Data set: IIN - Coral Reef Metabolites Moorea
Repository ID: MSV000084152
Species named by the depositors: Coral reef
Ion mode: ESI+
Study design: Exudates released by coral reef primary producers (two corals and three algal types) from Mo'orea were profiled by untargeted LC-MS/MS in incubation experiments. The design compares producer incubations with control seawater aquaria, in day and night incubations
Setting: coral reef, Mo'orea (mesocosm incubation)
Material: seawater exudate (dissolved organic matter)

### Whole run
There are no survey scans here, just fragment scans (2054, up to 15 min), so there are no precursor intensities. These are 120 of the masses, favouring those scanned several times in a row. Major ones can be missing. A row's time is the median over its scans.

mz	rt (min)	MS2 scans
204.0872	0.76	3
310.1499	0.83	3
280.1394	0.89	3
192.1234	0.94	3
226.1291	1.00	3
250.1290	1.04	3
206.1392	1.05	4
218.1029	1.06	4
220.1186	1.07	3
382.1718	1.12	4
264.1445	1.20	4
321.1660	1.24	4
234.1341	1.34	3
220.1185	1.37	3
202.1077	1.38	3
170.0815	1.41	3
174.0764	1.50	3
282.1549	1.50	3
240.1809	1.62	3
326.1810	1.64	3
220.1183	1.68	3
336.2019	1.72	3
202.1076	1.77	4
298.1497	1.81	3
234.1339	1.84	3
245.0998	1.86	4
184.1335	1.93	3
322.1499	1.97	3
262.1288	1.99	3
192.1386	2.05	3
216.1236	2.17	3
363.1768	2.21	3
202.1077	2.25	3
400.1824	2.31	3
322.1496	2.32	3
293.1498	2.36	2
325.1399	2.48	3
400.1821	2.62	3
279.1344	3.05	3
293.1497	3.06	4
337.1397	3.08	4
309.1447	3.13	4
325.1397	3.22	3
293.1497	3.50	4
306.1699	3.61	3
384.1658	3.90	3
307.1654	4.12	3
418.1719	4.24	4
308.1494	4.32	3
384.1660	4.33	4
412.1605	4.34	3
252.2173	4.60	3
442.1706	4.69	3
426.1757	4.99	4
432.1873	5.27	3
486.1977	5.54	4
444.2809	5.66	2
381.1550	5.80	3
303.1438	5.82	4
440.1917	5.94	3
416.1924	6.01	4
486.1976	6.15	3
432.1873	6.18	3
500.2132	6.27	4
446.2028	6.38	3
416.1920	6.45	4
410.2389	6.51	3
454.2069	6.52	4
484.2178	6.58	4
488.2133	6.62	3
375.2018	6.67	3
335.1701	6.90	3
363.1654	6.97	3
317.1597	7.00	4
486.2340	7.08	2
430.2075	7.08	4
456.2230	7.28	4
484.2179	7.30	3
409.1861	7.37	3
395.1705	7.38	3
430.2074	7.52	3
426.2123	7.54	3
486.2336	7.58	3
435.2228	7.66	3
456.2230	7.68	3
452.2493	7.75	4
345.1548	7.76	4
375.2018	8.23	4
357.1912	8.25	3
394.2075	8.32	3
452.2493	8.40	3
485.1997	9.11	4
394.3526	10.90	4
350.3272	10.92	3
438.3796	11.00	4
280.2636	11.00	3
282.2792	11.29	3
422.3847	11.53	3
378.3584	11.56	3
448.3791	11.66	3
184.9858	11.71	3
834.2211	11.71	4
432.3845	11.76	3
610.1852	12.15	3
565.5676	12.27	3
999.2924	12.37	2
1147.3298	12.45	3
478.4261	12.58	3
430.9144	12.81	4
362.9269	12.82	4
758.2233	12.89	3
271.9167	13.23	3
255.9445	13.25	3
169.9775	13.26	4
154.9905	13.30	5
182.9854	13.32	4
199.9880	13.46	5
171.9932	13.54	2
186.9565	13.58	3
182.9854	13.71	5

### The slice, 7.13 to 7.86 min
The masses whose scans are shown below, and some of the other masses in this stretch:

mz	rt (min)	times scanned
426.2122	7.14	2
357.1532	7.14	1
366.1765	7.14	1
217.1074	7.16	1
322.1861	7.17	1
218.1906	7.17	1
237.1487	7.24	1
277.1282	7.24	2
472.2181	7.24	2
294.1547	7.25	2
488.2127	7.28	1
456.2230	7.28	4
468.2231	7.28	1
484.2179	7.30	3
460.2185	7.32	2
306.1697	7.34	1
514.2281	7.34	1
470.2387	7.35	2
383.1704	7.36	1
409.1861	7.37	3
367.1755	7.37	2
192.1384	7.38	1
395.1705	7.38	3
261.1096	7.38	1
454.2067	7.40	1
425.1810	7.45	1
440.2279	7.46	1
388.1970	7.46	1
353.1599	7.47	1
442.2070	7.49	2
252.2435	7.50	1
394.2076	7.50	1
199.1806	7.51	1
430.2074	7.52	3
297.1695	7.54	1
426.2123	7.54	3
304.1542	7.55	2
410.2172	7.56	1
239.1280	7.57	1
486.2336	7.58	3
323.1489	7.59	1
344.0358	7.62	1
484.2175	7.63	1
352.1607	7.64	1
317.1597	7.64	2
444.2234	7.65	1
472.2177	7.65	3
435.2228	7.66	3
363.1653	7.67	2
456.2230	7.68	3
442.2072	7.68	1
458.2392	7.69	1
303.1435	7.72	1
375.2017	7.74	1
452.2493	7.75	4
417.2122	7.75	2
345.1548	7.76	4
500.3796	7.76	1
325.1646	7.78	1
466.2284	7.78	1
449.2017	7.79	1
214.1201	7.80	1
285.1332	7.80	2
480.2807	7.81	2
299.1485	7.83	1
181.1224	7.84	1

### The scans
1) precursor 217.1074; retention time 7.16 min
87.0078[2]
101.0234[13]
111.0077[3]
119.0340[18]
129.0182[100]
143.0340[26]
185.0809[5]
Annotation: Best ion formula, uncertain: C10H17O5+. Class: Keto acids and derivatives.
Peak formulas, by exact mass:
185.0809 C9H13O4+ loss of CH4O
143.0340 C6H7O4+ loss of C4H10O
129.0182 C5H5O4+ loss of C5H12O
119.0340 C4H7O4+ loss of C6H10O
101.0234 C4H5O3+

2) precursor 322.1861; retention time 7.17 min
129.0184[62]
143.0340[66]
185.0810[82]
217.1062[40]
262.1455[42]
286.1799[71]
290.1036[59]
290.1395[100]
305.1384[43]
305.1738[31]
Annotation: Best ion formula, uncertain: C14H28NO7+. This scan alone may not settle the call.

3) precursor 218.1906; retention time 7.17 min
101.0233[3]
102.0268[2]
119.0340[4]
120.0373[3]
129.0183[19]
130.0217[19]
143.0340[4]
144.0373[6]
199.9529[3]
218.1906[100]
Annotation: No formula scored well. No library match.

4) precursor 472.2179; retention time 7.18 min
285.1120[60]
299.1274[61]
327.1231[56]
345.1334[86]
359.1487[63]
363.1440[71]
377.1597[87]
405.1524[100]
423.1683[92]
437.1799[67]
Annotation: Ion C22H34NO10+, likely [M+NH4]+ of C22H30O10; structure open.

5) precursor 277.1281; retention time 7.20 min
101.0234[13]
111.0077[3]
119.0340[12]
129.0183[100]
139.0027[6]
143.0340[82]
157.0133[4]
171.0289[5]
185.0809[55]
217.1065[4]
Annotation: Tentatively CCCCOC(=O)CC(O)(CC(=O)OC)C(=O)OC (C12H20O7, [M+H]+). Class: Carboxylic acids and derivatives.
Possible structures for C12H20O7 [M+H]+ (probability):
CCCCOC(=O)CC(O)(CC(=O)OC)C(=O)OC: 50%
something else: 50%
Peak formulas, by exact mass:
217.1065 C10H17O5+ loss of C2H4O2
185.0809 C9H13O4+ loss of C3H8O3
143.0340 C6H7O4+
129.0183 C5H5O4+
119.0340 C4H7O4+
101.0234 C4H5O3+

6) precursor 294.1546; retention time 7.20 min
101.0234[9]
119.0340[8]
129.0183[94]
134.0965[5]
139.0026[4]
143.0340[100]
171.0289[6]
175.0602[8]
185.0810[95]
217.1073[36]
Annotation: Tentatively CCCCOC(=O)CC(O)(CC(=O)OC)C(=O)OC (C12H20O7, [M+NH4]+). Class: Carboxylic acids and derivatives.
Possible structures for C12H20O7 [M+NH4]+ (probability):
CCCCOC(=O)CC(O)(CC(=O)OC)C(=O)OC: 64%
something else: 36%
Peak formulas, by exact mass:
217.1073 C10H17O5+ loss of C2H7NO2
185.0810 C9H13O4+
175.0602 C7H11O5+
143.0340 C6H7O4+
129.0183 C5H5O4+
119.0340 C4H7O4+
101.0234 C4H5O3+

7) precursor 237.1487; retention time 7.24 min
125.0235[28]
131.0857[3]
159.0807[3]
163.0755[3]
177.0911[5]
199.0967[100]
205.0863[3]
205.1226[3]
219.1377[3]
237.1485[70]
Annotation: Ion C14H21O3+, likely [M+H]+ of C14H20O3; structure open. Some main peaks are unassigned, so the spectrum may be mixed.

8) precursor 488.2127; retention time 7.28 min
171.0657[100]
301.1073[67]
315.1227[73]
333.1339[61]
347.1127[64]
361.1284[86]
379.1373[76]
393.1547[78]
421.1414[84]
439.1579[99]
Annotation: Best ion formula, uncertain: C22H34NO11+. This ion alone may not settle the call.

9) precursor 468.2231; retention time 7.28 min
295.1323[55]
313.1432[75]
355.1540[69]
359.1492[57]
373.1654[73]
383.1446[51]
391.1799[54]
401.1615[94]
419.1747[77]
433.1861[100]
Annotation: Ion C23H34NO9+, likely [M+NH4]+ of C23H30O9; structure open.

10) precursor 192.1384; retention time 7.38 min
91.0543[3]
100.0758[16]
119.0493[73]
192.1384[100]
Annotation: Tentatively DEET, CCN(CC)C(=O)c1cccc(C)c1 (C12H17NO, [M+H]+). Class: Benzene and substituted derivatives.
Possible structures for C12H17NO [M+H]+ (probability):
DEET, CCN(CC)C(=O)c1cccc(C)c1: 69%
something else: 31%
Peak formulas, by exact mass:
192.1384 C12H18NO+ precursor
119.0493 C8H7O+ loss of C4H11N
100.0758 C5H10NO+ loss of C7H8

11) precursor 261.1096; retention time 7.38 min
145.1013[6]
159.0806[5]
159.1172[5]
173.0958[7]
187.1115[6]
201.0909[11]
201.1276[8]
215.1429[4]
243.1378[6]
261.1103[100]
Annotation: Best ion formula, uncertain: C13H18NaO4+.
Peak formulas, by exact mass:
261.1103 C13H18NaO4+ precursor
201.0909 C13H13O2+
187.1115 C13H15O+
173.0958 C12H13O+
159.1172 C12H15+
159.0806 C11H11O+
145.1013 C11H13+

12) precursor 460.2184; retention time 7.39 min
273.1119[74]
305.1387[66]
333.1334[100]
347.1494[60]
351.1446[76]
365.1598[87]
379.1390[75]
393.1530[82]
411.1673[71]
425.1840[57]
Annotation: Ion C21H34NO10+, likely [M+NH4]+ of C21H30O10; structure open.
Peak formulas, by exact mass:
379.1390 C19H23O8+
365.1598 C19H25O7+
351.1446 C18H23O7+
347.1494 C19H23O6+
333.1334 C18H21O6+

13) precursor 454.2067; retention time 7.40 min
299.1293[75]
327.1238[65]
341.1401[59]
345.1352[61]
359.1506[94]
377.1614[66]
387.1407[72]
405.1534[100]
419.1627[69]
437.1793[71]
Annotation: Ion formula C22H32NO9+; adduct and structure open.

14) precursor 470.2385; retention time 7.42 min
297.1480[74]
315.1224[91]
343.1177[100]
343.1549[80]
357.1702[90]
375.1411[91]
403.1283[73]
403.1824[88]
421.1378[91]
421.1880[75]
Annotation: Ion C23H36NO9+, likely [M+NH4]+ of C23H32O9; structure open. Some main peaks are unassigned, so the spectrum may be mixed.

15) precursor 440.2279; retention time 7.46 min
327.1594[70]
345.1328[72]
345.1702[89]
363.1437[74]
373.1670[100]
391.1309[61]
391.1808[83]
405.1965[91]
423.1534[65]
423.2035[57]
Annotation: Ion C22H34NO8+, likely [M+NH4]+ of C22H30O8; structure open.

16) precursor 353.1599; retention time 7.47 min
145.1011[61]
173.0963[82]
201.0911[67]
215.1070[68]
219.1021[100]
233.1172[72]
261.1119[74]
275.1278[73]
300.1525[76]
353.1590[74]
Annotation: Ion C18H25O7+, likely [M+H]+ of C18H24O7; structure open.
Peak formulas, by exact mass:
353.1590 C18H25O7+ precursor
275.1278 C16H19O4+ loss of C2H6O3
261.1119 C15H17O4+ loss of C3H8O3
233.1172 C14H17O3+
219.1021 C13H15O3+
215.1070 C14H15O2+
201.0911 C13H13O2+
173.0963 C12H13O+
145.1011 C11H13+

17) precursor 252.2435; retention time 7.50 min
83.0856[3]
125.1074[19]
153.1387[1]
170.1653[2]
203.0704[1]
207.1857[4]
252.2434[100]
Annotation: Tentatively 2,3-dicyclohexyl-1,1-dimethylguanidine, CN(C)C(=NC1CCCCC1)NC1CCCCC1 (C15H29N3, [M+H]+). Class: Organonitrogen compounds.
Possible structures for C15H29N3 [M+H]+ (probability):
2,3-dicyclohexyl-1,1-dimethylguanidine, CN(C)C(=NC1CCCCC1)NC1CCCCC1: 51%
something else: 49%
Peak formulas, by exact mass:
252.2434 C15H30N3+ precursor
207.1857 C13H23N2+ loss of C2H7N
170.1653 C9H20N3+ loss of C6H10
153.1387 C9H17N2+ loss of C6H13N
125.1074 C7H13N2+
83.0856 C6H11+

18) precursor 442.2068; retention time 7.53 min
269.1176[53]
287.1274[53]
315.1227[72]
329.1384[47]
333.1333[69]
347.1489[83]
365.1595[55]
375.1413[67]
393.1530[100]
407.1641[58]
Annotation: Ion C21H32NO9+, likely [M+NH4]+ of C21H28O9; structure open.
Peak formulas, by exact mass:
365.1595 C19H25O7+ loss of C2H7NO2
347.1489 C19H23O6+
333.1333 C18H21O6+
329.1384 C19H21O5+
315.1227 C18H19O5+

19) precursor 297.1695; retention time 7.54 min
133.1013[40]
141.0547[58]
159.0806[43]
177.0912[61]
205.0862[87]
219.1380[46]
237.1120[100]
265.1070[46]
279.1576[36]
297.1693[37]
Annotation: Ion C16H25O5+, likely [M+H]+ of C16H24O5; structure open.
Peak formulas, by exact mass:
297.1693 C16H25O5+ precursor
237.1120 C13H17O4+ loss of C3H8O
219.1380 C14H19O2+ loss of C2H6O3
177.0912 C11H13O2+
159.0806 C11H11O+
141.0547 C7H9O3+
133.1013 C10H13+

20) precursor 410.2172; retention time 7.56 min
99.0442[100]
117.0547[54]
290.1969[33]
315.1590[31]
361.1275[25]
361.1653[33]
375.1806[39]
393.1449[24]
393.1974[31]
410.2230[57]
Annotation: Mass differences fit H2O + NH3 to 375.1806. Small ions: 117.0547 C5H9O3+, 99.0442 C5H7O2+. Ranked ion formulas (unconfirmed): C21H32NO7+ 0.45. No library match.

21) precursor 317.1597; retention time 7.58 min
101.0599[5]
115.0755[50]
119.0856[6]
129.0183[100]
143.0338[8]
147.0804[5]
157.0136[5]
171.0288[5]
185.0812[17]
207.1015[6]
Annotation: Best ion formula, uncertain: C15H25O7+.
Peak formulas, by exact mass:
207.1015 C12H15O3+
185.0812 C9H13O4+
171.0288 C7H7O5+
157.0136 C6H5O5+
147.0804 C10H11O+
143.0338 C6H7O4+
129.0183 C5H5O4+
119.0856 C9H11+
115.0755 C6H11O2+
101.0599 C5H9O2+

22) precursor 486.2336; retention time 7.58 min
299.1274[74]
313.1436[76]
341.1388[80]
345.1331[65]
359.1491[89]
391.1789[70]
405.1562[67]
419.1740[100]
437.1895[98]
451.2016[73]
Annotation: Ion formula C23H36NO10+; adduct and structure open.

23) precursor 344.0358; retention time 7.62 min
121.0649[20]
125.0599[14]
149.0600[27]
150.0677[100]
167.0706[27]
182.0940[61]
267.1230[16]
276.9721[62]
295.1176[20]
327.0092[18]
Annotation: Mass differences fit NH3 to 327.0092. Small ions: 125.0599 C7H9O2+, 121.0649 C8H9O+. Ranked ion formulas (unconfirmed): C14H15ClNO5S+ 0.33. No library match.

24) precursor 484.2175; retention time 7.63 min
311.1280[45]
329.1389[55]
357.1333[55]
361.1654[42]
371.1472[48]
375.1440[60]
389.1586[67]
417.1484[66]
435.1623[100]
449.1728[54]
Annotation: Ion C23H34NO10+, likely [M+NH4]+ of C23H30O10; structure open.
Peak formulas, by exact mass:
389.1586 C21H25O7+
375.1440 C20H23O7+
361.1654 C20H25O6+
357.1333 C20H21O6+

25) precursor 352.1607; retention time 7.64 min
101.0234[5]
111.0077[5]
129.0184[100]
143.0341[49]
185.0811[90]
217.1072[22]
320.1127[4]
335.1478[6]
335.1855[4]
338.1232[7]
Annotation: Tentatively CCCCOC(=O)COC(=O)CC(O)(CC(=O)OC)C(=O)OC or a related isomer (C14H22O9, [M+NH4]+). Class: Carboxylic acids and derivatives.
Peak formulas, by exact mass:
217.1072 C10H17O5+
185.0811 C9H13O4+
143.0341 C6H7O4+
129.0184 C5H5O4+
111.0077 C5H3O3+
101.0234 C4H5O3+

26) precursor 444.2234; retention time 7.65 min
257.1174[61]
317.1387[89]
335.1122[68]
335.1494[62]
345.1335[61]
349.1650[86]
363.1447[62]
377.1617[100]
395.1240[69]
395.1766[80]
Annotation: Ion C21H34NO9+, likely [M+NH4]+ of C21H30O9; structure open.

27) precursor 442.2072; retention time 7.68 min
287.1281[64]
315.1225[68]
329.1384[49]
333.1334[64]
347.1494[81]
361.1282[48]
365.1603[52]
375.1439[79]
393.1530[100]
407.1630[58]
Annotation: Ion C21H32NO9+, likely [M+NH4]+ of C21H28O9; structure open.
Peak formulas, by exact mass:
375.1439 C20H23O7+
365.1603 C19H25O7+ loss of C2H7NO2
361.1282 C19H21O7+
347.1494 C19H23O6+
333.1334 C18H21O6+
329.1384 C19H21O5+
315.1225 C18H19O5+

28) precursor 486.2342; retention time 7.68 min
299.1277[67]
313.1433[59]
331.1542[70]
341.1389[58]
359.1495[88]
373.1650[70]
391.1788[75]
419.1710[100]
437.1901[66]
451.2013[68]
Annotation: Ion formula C23H36NO10+; adduct and structure open.

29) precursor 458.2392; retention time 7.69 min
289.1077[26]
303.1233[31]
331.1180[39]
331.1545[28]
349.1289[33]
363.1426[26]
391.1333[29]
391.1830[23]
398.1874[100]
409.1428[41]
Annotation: Ion formula C22H36NO9+; adduct and structure open.

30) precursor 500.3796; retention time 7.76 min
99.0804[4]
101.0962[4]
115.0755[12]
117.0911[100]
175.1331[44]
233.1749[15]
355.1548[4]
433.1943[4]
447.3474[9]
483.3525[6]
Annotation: [M+NH4]+ of C24H50O9, probably PPG (8), CC(O)COC(C)COC(C)COC(C)COC(C)COC(C)COC(C)COC(C)CO. Class: Organooxygen compounds.
Possible structures for C24H50O9 [M+NH4]+ (probability):
PPG (8), CC(O)COC(C)COC(C)COC(C)COC(C)COC(C)COC(C)COC(C)CO: 74%
OCCCOCCCOCCCOCCCOCCCOCCCOCCCOCCCO: 5%
CC(O)COC(C)COC(C)COC(C)COCC(C)OCC(C)OCC(C)OCC(C)O: 4%
something else: 17%
Peak formulas, by exact mass:
483.3525 C24H51O9+ loss of NH3
233.1749 C12H25O4+
175.1331 C9H19O3+
117.0911 C6H13O2+
115.0755 C6H11O2+
101.0962 C6H13O+
99.0804 C6H11O+

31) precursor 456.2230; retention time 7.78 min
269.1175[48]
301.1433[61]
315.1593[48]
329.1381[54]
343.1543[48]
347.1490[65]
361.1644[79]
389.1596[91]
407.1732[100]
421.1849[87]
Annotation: Ion formula C22H34NO9+; adduct and structure open.
Peak formulas, by exact mass:
421.1849 C22H29O8+ loss of H2O + NH3
389.1596 C21H25O7+
361.1644 C20H25O6+
347.1490 C19H23O6+
343.1543 C20H23O5+
329.1381 C19H21O5+
315.1593 C19H23O4+

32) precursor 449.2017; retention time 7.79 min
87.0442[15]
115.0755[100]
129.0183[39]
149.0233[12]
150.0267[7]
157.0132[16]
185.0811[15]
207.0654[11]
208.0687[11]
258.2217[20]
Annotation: Ion C20H33O11+, likely [M+H]+ of C20H32O11; structure open. Class: Carboxylic acids and derivatives.
Peak formulas, by exact mass:
207.0654 C11H11O4+
185.0811 C9H13O4+
157.0132 C6H5O5+
149.0233 C8H5O3+
129.0183 C5H5O4+
115.0755 C6H11O2+
87.0442 C4H7O2+

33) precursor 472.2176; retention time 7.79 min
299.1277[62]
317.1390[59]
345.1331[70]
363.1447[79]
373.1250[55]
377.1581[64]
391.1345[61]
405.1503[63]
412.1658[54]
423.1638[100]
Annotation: Ion formula C22H34NO10+; adduct and structure open.
Peak formulas, by exact mass:
363.1447 C19H23O7+
345.1331 C19H21O6+

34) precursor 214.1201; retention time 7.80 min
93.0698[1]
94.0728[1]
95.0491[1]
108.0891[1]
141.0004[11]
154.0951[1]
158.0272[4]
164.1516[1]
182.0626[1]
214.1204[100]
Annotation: Small ions: 95.0491 C6H7O+, 93.0698 C7H9+. No formula scored well. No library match.

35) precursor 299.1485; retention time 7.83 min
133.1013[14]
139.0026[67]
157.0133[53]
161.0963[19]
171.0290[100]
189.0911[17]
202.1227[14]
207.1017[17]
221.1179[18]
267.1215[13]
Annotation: Probably not a sample metabolite as such: calcium adduct ion, CaC9H27N2O6+.

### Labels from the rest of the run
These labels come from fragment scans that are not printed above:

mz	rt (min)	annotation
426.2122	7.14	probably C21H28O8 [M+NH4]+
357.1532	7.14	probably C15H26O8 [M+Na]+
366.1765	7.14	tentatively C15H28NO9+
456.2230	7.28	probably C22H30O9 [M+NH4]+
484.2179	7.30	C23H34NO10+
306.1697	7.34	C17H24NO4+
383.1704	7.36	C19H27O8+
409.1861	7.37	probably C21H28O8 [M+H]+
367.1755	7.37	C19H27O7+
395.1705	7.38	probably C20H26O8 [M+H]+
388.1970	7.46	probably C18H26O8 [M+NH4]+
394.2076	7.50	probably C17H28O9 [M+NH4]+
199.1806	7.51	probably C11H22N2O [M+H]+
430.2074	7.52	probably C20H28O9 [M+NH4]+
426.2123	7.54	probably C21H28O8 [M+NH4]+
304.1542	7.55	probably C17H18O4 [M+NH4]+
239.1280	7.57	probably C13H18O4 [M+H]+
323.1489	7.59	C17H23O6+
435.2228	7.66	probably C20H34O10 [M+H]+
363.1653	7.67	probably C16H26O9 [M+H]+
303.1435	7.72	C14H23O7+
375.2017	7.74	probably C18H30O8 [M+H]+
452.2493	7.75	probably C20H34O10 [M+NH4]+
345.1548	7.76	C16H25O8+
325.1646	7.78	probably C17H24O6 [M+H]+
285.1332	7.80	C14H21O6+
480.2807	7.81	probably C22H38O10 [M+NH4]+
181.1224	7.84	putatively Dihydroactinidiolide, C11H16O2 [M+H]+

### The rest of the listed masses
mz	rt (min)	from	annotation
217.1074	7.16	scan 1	tentatively C10H17O5+
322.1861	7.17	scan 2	tentatively C14H28NO7+
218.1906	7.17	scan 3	not assigned
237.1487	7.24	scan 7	probably C14H20O3 [M+H]+ (the spectrum may be mixed)
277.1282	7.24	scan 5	tentatively CCCCOC(=O)CC(O)(CC(=O)OC)C(=O)OC, C12H20O7 [M+H]+, usually a lab contaminant
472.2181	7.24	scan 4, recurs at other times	probably C22H30O10 [M+NH4]+ (perhaps background, or a peak's tail)
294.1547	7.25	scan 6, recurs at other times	tentatively CCCCOC(=O)CC(O)(CC(=O)OC)C(=O)OC, C12H20O7 [M+NH4]+, usually a lab contaminant (perhaps background, or a peak's tail)
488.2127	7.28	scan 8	tentatively C22H34NO11+
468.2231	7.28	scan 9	probably C23H30O9 [M+NH4]+
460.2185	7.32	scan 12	probably C21H30O10 [M+NH4]+
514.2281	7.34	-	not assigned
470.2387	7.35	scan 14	probably C23H32O9 [M+NH4]+ (the spectrum may be mixed)
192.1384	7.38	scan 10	tentatively DEET, C12H17NO [M+H]+
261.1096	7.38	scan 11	tentatively C13H18NaO4+
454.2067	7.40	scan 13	probably C22H32NO9+
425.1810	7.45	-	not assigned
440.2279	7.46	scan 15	probably C22H30O8 [M+NH4]+
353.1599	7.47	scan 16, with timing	probably [M+H-H2O]+ of the molecule that gives 388.1970 (C18H26O8)
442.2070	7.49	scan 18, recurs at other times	probably C21H28O9 [M+NH4]+ (perhaps background, or a peak's tail)
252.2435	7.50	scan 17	tentatively 2,3-dicyclohexyl-1,1-dimethylguanidine, C15H29N3 [M+H]+, usually a lab contaminant
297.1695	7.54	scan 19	probably C16H24O5 [M+H]+
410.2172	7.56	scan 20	not assigned
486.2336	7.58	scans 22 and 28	probably C23H36NO10+
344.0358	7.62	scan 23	not assigned
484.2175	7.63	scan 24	probably C23H30O10 [M+NH4]+
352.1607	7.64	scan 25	tentatively CCCCOC(=O)COC(=O)CC(O)(CC(=O)OC)C(=O)OC or an isomer, C14H22O9 [M+NH4]+, usually a lab contaminant
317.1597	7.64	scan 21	tentatively C15H25O7+
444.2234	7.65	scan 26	probably C21H30O9 [M+NH4]+
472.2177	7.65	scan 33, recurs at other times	C22H34NO10+ (perhaps background, or a peak's tail)
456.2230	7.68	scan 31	C22H34NO9+
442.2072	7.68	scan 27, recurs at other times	probably C21H28O9 [M+NH4]+ (perhaps background, or a peak's tail)
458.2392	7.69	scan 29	probably C22H36NO9+
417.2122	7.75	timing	probably [M+H-H2O]+ of the molecule that gives 452.2493 (C20H34O10)
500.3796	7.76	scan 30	likely PPG (8), C24H50O9 [M+NH4]+, usually a lab contaminant
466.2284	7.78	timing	probably [M+NH4]+ of the molecule that gives 449.2017 (C20H32O11)
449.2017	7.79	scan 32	probably C20H32O11 [M+H]+
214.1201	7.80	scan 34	not assigned
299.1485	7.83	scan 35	probably a calcium adduct ion

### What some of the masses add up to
- At 7.46 min, 2 masses probably come from one molecule, C18H26O8: 388.1970 [M+NH4]+ and 353.1599 [M+H-H2O]+.
- At 7.75 min, 2 masses probably come from one molecule, C20H34O10: 452.2493 [M+NH4]+ and 417.2122 [M+H-H2O]+.
- At 7.79 min, 2 masses probably come from one molecule, C20H32O11: 449.2017 [M+H]+ and 466.2284 [M+NH4]+.